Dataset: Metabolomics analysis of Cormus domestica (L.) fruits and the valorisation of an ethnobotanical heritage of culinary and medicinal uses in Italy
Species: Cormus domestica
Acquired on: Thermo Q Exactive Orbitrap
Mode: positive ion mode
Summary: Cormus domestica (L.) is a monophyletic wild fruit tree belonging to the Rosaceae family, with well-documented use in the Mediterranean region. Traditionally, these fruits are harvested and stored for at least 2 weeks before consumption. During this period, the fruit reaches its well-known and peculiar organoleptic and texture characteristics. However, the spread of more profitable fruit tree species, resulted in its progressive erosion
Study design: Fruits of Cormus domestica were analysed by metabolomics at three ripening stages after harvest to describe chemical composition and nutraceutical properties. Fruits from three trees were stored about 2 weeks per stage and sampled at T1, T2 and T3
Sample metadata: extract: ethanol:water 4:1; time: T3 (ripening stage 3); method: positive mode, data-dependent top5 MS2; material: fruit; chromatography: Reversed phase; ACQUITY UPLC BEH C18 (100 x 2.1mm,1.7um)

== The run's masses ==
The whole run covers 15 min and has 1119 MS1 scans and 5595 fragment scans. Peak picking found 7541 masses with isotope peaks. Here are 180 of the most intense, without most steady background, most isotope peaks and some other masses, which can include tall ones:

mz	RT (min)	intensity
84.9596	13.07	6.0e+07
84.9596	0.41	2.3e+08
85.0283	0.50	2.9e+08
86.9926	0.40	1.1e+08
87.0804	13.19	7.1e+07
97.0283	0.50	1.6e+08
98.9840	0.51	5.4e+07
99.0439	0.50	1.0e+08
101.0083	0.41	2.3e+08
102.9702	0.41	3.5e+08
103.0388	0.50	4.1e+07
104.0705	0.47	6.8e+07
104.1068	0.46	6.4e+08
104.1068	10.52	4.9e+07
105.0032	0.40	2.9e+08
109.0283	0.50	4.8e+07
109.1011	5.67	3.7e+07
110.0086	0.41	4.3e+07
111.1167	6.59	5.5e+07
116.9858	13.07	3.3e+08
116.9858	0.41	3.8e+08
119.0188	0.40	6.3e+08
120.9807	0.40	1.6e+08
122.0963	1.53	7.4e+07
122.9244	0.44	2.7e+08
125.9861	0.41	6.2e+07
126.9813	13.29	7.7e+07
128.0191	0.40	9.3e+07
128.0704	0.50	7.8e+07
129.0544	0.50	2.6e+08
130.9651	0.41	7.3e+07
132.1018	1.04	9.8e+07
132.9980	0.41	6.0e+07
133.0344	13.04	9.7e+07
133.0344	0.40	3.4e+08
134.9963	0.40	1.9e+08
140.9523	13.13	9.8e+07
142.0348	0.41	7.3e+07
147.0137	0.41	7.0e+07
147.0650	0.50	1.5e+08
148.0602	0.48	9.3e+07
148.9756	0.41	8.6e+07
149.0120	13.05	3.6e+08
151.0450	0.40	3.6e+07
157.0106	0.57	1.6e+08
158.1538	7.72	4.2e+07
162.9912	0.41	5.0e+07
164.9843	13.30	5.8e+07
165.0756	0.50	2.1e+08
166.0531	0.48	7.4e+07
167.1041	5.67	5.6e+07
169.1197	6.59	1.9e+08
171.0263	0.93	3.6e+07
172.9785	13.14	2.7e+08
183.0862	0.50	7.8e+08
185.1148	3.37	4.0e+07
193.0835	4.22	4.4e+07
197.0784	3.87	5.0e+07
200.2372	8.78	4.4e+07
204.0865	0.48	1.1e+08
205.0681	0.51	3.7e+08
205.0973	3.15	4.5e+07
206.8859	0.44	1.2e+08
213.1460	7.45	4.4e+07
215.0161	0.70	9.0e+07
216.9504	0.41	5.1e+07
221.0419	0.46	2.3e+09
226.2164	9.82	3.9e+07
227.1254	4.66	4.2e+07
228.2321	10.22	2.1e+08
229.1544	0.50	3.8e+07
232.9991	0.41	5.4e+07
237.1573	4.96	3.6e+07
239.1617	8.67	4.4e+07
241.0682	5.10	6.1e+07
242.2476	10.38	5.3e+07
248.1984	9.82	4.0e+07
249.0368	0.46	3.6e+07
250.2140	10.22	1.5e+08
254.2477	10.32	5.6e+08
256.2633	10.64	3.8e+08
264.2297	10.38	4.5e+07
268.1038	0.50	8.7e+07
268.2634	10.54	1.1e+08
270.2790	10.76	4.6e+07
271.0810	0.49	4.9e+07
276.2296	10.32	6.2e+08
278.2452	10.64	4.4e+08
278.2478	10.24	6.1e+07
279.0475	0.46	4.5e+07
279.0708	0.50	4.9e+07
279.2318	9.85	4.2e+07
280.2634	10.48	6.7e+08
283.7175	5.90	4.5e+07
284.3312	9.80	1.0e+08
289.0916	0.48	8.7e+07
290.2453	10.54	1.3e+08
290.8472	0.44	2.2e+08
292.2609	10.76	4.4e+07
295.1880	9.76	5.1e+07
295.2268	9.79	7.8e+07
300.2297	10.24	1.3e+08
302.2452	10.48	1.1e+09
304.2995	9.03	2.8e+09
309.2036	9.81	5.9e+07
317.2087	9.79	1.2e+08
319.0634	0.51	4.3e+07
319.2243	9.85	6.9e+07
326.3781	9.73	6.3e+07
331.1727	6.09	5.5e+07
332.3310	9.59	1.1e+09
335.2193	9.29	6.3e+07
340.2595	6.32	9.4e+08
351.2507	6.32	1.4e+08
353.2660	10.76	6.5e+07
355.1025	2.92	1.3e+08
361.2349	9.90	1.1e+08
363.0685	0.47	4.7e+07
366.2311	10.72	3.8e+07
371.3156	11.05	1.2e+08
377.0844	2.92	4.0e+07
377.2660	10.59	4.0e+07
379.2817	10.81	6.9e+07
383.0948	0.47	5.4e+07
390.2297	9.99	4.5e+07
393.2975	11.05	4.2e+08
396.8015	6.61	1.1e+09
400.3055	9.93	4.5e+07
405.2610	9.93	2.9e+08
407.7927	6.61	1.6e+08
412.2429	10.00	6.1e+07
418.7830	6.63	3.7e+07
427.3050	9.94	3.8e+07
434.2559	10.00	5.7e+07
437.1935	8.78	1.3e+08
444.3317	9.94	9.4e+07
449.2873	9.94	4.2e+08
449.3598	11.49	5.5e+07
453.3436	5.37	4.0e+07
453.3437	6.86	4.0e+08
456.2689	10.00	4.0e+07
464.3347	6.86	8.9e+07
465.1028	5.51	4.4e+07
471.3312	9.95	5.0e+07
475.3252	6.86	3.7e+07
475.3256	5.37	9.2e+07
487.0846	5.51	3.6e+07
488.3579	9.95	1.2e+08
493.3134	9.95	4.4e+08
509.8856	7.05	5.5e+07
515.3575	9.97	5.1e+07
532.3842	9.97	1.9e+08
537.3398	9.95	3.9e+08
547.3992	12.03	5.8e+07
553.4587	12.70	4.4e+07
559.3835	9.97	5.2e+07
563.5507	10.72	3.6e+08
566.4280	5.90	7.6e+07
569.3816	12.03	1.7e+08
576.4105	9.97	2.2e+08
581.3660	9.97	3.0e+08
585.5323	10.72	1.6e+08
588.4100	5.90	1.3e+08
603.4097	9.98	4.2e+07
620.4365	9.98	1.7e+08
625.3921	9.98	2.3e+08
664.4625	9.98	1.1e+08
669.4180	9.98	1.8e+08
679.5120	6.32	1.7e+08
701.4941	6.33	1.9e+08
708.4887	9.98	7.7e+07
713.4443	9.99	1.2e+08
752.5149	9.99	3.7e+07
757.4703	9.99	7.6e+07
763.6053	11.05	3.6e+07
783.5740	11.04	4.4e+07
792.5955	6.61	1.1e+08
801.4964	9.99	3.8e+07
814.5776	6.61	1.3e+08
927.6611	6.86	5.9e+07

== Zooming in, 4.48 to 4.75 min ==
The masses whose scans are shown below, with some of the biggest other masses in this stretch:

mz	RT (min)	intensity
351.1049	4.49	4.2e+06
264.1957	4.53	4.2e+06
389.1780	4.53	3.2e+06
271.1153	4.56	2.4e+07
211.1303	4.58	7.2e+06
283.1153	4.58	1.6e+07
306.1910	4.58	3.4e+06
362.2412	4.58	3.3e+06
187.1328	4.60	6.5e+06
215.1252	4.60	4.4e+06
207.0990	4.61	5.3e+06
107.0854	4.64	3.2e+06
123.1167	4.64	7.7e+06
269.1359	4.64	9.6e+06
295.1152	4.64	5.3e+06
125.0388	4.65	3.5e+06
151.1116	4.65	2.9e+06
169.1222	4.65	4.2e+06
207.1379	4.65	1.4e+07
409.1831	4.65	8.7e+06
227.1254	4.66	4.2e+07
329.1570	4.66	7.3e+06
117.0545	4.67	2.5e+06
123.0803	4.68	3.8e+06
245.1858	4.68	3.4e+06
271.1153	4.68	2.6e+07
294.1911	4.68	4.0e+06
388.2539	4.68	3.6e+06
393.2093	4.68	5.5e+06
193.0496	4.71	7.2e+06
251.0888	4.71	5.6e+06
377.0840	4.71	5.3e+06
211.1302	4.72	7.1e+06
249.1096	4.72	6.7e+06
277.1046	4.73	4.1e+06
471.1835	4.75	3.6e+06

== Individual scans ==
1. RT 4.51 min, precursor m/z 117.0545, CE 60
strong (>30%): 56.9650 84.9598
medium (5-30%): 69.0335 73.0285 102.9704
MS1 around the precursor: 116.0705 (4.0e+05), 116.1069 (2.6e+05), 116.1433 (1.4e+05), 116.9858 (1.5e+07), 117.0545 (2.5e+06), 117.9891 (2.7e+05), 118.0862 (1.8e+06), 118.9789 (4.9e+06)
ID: Composition C5H9O3+; not identified further. A better scan would help confirm this. Much of the strong signal is not assigned to this ion. The spectrum may be mixed.

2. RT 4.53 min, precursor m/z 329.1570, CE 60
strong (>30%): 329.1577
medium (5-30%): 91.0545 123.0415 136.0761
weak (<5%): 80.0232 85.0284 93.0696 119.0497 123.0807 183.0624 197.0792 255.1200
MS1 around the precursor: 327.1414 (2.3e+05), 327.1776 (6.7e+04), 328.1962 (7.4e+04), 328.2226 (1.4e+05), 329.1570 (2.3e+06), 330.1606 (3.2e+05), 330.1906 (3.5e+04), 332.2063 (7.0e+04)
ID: Likely formula C14H26O7 ([M+Na]+, ion C14H26NaO7+). A better scan would help confirm this. (p = 0.86).
Fragment ions:
m/z 85.0284 C4H5O2+
m/z 91.0545 C7H7+
m/z 93.0696 C7H9+
m/z 119.0497 C8H7O+
m/z 123.0415 C5H8NaO2+
m/z 123.0807 C8H11O+
m/z 183.0624 C7H12NaO4+ (C7H14O3 lost)
m/z 197.0792 C8H14NaO4+ (C6H12O3 lost)
m/z 255.1200 C11H20NaO5+ (C3H6O2 lost)
m/z 329.1577 C14H26NaO7+ precursor

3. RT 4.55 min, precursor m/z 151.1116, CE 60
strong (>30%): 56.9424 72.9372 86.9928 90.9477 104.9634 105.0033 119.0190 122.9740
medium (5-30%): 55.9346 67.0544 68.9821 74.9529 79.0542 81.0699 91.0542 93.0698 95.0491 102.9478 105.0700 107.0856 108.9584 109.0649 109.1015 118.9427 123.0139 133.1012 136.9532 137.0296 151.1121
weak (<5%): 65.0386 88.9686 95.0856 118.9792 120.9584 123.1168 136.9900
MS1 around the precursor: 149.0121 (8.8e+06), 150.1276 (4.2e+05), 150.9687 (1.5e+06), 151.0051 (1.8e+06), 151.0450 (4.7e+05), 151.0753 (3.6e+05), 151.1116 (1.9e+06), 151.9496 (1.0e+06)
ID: Composition C10H15O+; not identified further. Much of the strong signal is not assigned to this ion. The spectrum may be mixed.

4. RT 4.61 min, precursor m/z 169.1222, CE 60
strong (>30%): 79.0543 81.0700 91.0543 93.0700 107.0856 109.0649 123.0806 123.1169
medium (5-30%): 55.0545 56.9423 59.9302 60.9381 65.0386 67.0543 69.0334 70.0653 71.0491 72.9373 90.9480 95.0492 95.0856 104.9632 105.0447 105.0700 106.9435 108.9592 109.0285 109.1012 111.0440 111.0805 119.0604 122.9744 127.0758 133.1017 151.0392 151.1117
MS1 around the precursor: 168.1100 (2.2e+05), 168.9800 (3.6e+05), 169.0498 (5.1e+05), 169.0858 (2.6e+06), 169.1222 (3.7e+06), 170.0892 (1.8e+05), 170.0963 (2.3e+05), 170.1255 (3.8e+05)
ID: Likely formula C10H16O2 ([M+H]+, ion C10H17O2+). (p = 0.97).
Fragment ions:
m/z 55.0545 C4H7+ (C6H10O2 lost)
m/z 65.0386 C5H5+ (C5H12O2 lost)
m/z 67.0543 C5H7+ (C5H10O2 lost)
m/z 69.0334 C4H5O+ (C6H12O lost)
m/z 71.0491 C4H7O+ (C6H10O lost)
m/z 79.0543 C6H7+ (C4H10O2 lost)
m/z 81.0700 C6H9+ (C4H8O2 lost)
m/z 91.0543 C7H7+
m/z 93.0700 C7H9+ (C3H8O2 lost)
m/z 95.0492 C6H7O+ (C4H10O lost)
m/z 95.0856 C7H11+ (C3H6O2 lost)
m/z 105.0700 C8H9+
m/z 107.0856 C8H11+ (C2H6O2 lost)
m/z 109.0649 C7H9O+ (C3H8O lost)
m/z 109.1012 C8H13+ (C2H4O2 lost)
m/z 111.0440 C6H7O2+ (C4H10 lost)
m/z 111.0805 C7H11O+ (C3H6O lost)
m/z 123.0806 C8H11O+ (C2H6O lost)
m/z 123.1169 C9H15+ (CH2O2 lost)
m/z 127.0758 C7H11O2+ (C3H6 lost)
m/z 133.1017 C10H13+ (2 H2O lost)
m/z 151.1117 C10H15O+ (H2O lost)

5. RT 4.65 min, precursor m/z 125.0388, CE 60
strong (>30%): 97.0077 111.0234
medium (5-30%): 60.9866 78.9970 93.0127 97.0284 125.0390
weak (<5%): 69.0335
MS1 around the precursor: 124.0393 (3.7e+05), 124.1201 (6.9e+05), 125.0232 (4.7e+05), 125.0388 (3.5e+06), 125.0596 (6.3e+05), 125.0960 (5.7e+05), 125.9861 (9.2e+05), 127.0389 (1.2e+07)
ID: Probably not a sample metabolite as such: aluminium adduct ion, AlC2H10O4+. (p = 0.86)

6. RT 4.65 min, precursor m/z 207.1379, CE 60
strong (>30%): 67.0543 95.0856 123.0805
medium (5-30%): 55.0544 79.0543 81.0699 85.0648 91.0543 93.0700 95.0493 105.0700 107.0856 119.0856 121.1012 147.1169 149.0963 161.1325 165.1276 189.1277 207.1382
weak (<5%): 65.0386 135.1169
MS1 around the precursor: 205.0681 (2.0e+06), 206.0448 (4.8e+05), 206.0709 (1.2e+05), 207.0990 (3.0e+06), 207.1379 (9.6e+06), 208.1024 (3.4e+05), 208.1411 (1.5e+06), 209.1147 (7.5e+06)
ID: Composition C13H19O2+; not identified further. (p = 1.00).
Fragment ions:
m/z 55.0544 C4H7+ (C9H12O2 lost)
m/z 65.0386 C5H5+ (C8H14O2 lost)
m/z 67.0543 C5H7+ (C8H12O2 lost)
m/z 79.0543 C6H7+ (C7H12O2 lost)
m/z 81.0699 C6H9+ (C7H10O2 lost)
m/z 85.0648 C5H9O+ (C8H10O lost)
m/z 91.0543 C7H7+ (C6H12O2 lost)
m/z 93.0700 C7H9+ (C6H10O2 lost)
m/z 95.0493 C6H7O+ (C7H12O lost)
m/z 95.0856 C7H11+ (C6H8O2 lost)
m/z 105.0700 C8H9+ (C5H10O2 lost)
m/z 107.0856 C8H11+ (C5H8O2 lost)
m/z 119.0856 C9H11+ (C4H8O2 lost)
m/z 121.1012 C9H13+ (C4H6O2 lost)
m/z 123.0805 C8H11O+ (C5H8O lost)
m/z 135.1169 C10H15+ (C3H4O2 lost)
m/z 147.1169 C11H15+ (C2H4O2 lost)
m/z 149.0963 C10H13O+ (C3H6O lost)
m/z 161.1325 C12H17+ (CH2O2 lost)
m/z 165.1276 C11H17O+ (C2H2O lost)
m/z 189.1277 C13H17O+ (H2O lost)
m/z 207.1382 C13H19O2+ precursor

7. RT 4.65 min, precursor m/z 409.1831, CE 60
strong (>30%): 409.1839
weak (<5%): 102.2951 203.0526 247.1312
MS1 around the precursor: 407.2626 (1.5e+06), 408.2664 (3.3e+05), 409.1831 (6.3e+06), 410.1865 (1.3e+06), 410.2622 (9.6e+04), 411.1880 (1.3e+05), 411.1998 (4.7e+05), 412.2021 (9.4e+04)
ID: Composition C19H30NaO8+; not identified further.

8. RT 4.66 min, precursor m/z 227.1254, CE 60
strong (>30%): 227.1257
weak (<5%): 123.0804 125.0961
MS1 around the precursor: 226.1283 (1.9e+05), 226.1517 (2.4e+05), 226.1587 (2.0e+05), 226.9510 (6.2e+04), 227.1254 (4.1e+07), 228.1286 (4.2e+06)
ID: Likely formula C10H20O4 ([M+Na]+, ion C10H20NaO4+). A better scan would help confirm this. (p = 0.86).
Fragment ions:
m/z 123.0804 C8H11O+
m/z 125.0961 C8H13O+
m/z 227.1257 C10H20NaO4+ precursor

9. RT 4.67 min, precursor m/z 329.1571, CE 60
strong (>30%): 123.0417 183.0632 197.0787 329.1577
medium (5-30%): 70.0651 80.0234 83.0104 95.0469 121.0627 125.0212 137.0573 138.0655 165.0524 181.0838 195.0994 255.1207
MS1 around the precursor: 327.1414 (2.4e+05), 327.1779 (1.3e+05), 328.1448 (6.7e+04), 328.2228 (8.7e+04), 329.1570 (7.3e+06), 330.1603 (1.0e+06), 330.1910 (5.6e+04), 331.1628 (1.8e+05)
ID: Likely formula C14H26O7 ([M+Na]+, ion C14H26NaO7+). (p = 0.81).
Fragment ions:
m/z 83.0104 C2H4NaO2+
m/z 95.0469 C4H8NaO+
m/z 121.0627 C6H10NaO+
m/z 123.0417 C5H8NaO2+
m/z 125.0212 C4H6NaO3+
m/z 137.0573 C6H10NaO2+ (C8H16O5 lost)
m/z 165.0524 C7H10NaO3+ (C7H16O4 lost)
m/z 181.0838 C8H14NaO3+ (C6H12O4 lost)
m/z 183.0632 C7H12NaO4+ (C7H14O3 lost)
m/z 195.0994 C9H16NaO3+ (C5H10O4 lost)
m/z 197.0787 C8H14NaO4+ (C6H12O3 lost)
m/z 255.1207 C11H20NaO5+ (C3H6O2 lost)
m/z 329.1577 C14H26NaO7+ precursor

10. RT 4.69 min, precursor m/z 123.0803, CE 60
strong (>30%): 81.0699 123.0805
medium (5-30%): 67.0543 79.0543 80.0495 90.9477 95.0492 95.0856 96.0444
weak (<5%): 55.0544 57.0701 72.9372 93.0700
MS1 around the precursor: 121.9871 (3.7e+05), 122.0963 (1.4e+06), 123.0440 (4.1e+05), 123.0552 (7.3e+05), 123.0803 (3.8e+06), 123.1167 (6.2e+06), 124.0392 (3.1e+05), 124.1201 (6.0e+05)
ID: Likely formula C8H10O ([M+H]+, ion C8H11O+). (p = 0.96).
Fragment ions:
m/z 55.0544 C4H7+ (C4H4O lost)
m/z 57.0701 C4H9+ (C4H2O lost)
m/z 67.0543 C5H7+ (C3H4O lost)
m/z 79.0543 C6H7+ (C2H4O lost)
m/z 81.0699 C6H9+ (C2H2O lost)
m/z 93.0700 C7H9+ (CH2O lost)
m/z 95.0492 C6H7O+ (C2H4 lost)
m/z 95.0856 C7H11+ (CO lost)
m/z 123.0805 C8H11O+ precursor
Candidates for C8H10O [M+H]+, with the chance of each:
4-Ethylphenol, CCc1ccc(O)cc1, p=0.07
1-Phenylethanol, CC(O)c1ccccc1, p=0.07
2-Ethylphenol, CCc1ccccc1O, p=0.04
2-Methylbenzyl alcohol, Cc1ccccc1CO, p=0.03
something else, p=0.79

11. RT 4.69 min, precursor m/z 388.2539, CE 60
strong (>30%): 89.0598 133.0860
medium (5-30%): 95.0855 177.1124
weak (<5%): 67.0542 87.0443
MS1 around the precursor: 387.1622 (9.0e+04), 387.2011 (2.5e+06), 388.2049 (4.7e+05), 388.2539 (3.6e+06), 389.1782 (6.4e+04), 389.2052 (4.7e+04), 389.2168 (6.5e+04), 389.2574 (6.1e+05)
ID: Likely Octaethylene glycol, OCCOCCOCCOCCOCCOCCOCCOCCO (C16H34O9, [M+NH4]+). (p = 0.90). Class: Organooxygen compounds.
Fragment ions:
m/z 67.0542 C5H7+
m/z 87.0443 C4H7O2+
m/z 89.0598 C4H9O2+ (*CCOCCO)
m/z 95.0855 C7H11+
m/z 133.0860 C6H13O3+ (*CCOCCOCCO)
m/z 177.1124 C8H17O4+ (*CCOCCOCCOCCO)
Candidates for C16H34O9 [M+NH4]+, with the chance of each:
Octaethylene glycol, OCCOCCOCCOCCOCCOCCOCCOCCO, p=0.90
something else, p=0.10

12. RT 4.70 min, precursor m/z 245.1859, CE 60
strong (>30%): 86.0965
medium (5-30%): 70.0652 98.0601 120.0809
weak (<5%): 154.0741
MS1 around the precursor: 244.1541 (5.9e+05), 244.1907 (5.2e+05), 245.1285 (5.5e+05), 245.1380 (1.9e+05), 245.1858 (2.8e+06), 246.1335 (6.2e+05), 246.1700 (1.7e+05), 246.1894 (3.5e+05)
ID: Likely formula C12H24N2O3 ([M+H]+, ion C12H25N2O3+). (p = 0.99). Class: Carboxylic acids and derivatives.
Fragment ions:
m/z 70.0652 C4H8N+ (C8H17NO3 lost)
m/z 86.0965 C5H12N+ (C7H13NO3 lost)
m/z 98.0601 C5H8NO+ (C7H17NO2 lost)
m/z 120.0809 C8H10N+
Candidates for C12H24N2O3 [M+H]+, with the chance of each:
Isoleucylisoleucine, CCC(C)C(N)C(=O)NC(C(=O)O)C(C)CC, p=0.08
H-Leu-Ile-OH, CCC(C)C(NC(=O)C(N)CC(C)C)C(=O)O, p=0.06
Leucylleucine, CC(C)CC(N)C(=O)NC(CC(C)C)C(=O)O, p=0.05
H-Ile-Leu-OH, CCC(C)C(N)C(=O)NC(CC(C)C)C(=O)O, p=0.04
something else, p=0.77

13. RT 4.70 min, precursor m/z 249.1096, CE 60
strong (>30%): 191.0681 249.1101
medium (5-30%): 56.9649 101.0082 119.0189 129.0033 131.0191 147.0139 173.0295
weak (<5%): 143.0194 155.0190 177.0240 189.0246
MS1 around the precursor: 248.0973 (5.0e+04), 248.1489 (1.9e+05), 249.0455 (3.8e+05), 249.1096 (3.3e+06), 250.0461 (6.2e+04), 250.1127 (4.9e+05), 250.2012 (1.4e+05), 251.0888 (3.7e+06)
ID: Likely formula C12H18O4 ([M+Na]+, ion C12H18NaO4+). (p = 0.87).
Fragment ions:
m/z 191.0681 C9H12NaO3+ (C3H6O lost)
m/z 249.1101 C12H18NaO4+ precursor
Candidates for C12H18O4 [M+Na]+, with the chance of each:
CC(=O)CC1CCC2OC3COCC2(C3)O1, p=0.11
CC1(C)OC2CC3CC(=O)OC3CC2(C)O1, p=0.07
CC1(C)OC2C(O1)C1(C)CC(=O)CC2(C)O1, p=0.05
CC1(C)OC2C=CC3OC(C)(C)OC3C2O1, p=0.04
something else, p=0.73

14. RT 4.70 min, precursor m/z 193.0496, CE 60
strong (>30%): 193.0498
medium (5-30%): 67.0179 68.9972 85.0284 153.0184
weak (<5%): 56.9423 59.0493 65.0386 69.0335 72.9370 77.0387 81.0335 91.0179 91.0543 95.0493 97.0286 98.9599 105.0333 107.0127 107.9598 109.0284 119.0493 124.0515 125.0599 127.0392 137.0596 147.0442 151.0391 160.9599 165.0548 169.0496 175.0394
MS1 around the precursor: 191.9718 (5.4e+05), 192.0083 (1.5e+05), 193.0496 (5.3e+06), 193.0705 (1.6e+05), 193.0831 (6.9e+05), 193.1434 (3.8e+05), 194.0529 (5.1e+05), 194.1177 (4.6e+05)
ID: Neutral formula C10H8O4 ([M+H]+); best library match Noreugenin, SMILES Cc1cc(=O)c2c(O)cc(O)cc2o1. Belongs to Benzopyrans.
Fragment ions:
m/z 65.0386 C5H5+ (C5H4O4 lost)
m/z 67.0179 C4H3O+ (C6H6O3 lost)
m/z 68.9972 C3HO2+ (C7H8O2 lost)
m/z 69.0335 C4H5O+ (C6H4O3 lost)
m/z 77.0387 C6H5+ phenyl
m/z 81.0335 C5H5O+ (C5H4O3 lost)
m/z 85.0284 C4H5O2+ (C6H4O2 lost)
m/z 91.0543 C7H7+ (C3H2O4 lost)
m/z 95.0493 C6H7O+ (C4H2O3 lost)
m/z 97.0286 C5H5O2+ (C5H4O2 lost)
m/z 105.0333 C7H5O+ (C3H4O3 lost)
m/z 109.0284 C6H5O2+ (C4H4O2 lost)
m/z 119.0493 C8H7O+ (C2H2O3 lost)
m/z 127.0392 C6H7O3+ (C4H2O lost)
m/z 137.0596 C8H9O2+ (C2O2 lost)
m/z 147.0442 C9H7O2+ (CH2O2 lost)
m/z 151.0391 C8H7O3+ (C2H2O lost)
m/z 153.0184 C7H5O4+ (C3H4 lost)
m/z 175.0394 C10H7O3+ (H2O lost)
m/z 193.0498 C10H9O4+ precursor

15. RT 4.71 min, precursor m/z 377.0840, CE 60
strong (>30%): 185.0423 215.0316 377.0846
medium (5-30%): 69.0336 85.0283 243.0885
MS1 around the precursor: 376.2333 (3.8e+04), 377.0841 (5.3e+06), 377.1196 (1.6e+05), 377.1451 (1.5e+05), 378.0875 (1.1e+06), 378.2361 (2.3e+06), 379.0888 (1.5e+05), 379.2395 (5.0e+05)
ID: Likely formula C16H18O9 ([M+Na]+, ion C16H18NaO9+). (p = 0.98).
Fragment ions:
m/z 69.0336 C4H5O+
m/z 85.0283 C4H5O2+
m/z 185.0423 C6H10NaO5+ (C10H8O4 lost)
m/z 215.0316 C10H8NaO4+ (C6H10O5 lost)
m/z 377.0846 C16H18NaO9+ precursor

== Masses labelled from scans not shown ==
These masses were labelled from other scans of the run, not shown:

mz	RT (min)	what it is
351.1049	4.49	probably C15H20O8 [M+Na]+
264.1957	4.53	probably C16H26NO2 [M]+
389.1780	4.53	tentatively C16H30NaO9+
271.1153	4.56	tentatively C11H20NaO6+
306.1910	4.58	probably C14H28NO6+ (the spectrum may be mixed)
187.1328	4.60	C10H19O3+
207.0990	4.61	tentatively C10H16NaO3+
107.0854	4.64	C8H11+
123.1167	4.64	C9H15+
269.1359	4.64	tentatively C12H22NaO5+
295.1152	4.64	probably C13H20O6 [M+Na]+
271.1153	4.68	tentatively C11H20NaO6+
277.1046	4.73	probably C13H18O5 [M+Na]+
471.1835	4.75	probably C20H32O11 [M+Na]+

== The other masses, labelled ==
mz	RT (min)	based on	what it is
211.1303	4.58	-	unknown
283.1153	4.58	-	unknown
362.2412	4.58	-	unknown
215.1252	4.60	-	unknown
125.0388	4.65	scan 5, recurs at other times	probably an aluminium adduct ion (perhaps background, or a peak's tail)
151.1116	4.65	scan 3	probably C10H15O+ (the spectrum may be mixed)
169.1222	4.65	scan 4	probably C10H16O2 [M+H]+
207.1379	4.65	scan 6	C13H19O2+
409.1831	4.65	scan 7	probably C19H30NaO8+
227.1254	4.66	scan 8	probably C10H20O4 [M+Na]+
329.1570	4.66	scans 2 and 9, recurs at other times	probably C14H26O7 [M+Na]+ (perhaps background, or a peak's tail)
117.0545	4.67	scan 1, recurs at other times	probably C5H9O3+ (the spectrum may be mixed) (perhaps background, or a peak's tail)
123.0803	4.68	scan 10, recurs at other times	probably C8H10O [M+H]+ (perhaps background, or a peak's tail)
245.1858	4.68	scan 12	probably C12H24N2O3 [M+H]+
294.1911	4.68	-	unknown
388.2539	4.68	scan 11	likely Octaethylene glycol, C16H34O9 [M+NH4]+, usually a lab contaminant
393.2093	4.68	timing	probably [M+Na]+ of the molecule that gives 388.2539 (likely Octaethylene glycol), usually a lab contaminant
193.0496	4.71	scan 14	putatively Noreugenin, C10H8O4 [M+H]+
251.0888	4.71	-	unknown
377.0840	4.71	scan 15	probably C16H18O9 [M+Na]+
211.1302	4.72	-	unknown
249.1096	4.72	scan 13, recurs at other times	probably C12H18O4 [M+Na]+ (perhaps background, or a peak's tail)

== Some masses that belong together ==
- At 4.68 min, 2 masses probably come from one molecule, likely Octaethylene glycol (C16H34O9), usually a lab contaminant: 388.2539 [M+NH4]+ and 393.2093 [M+Na]+.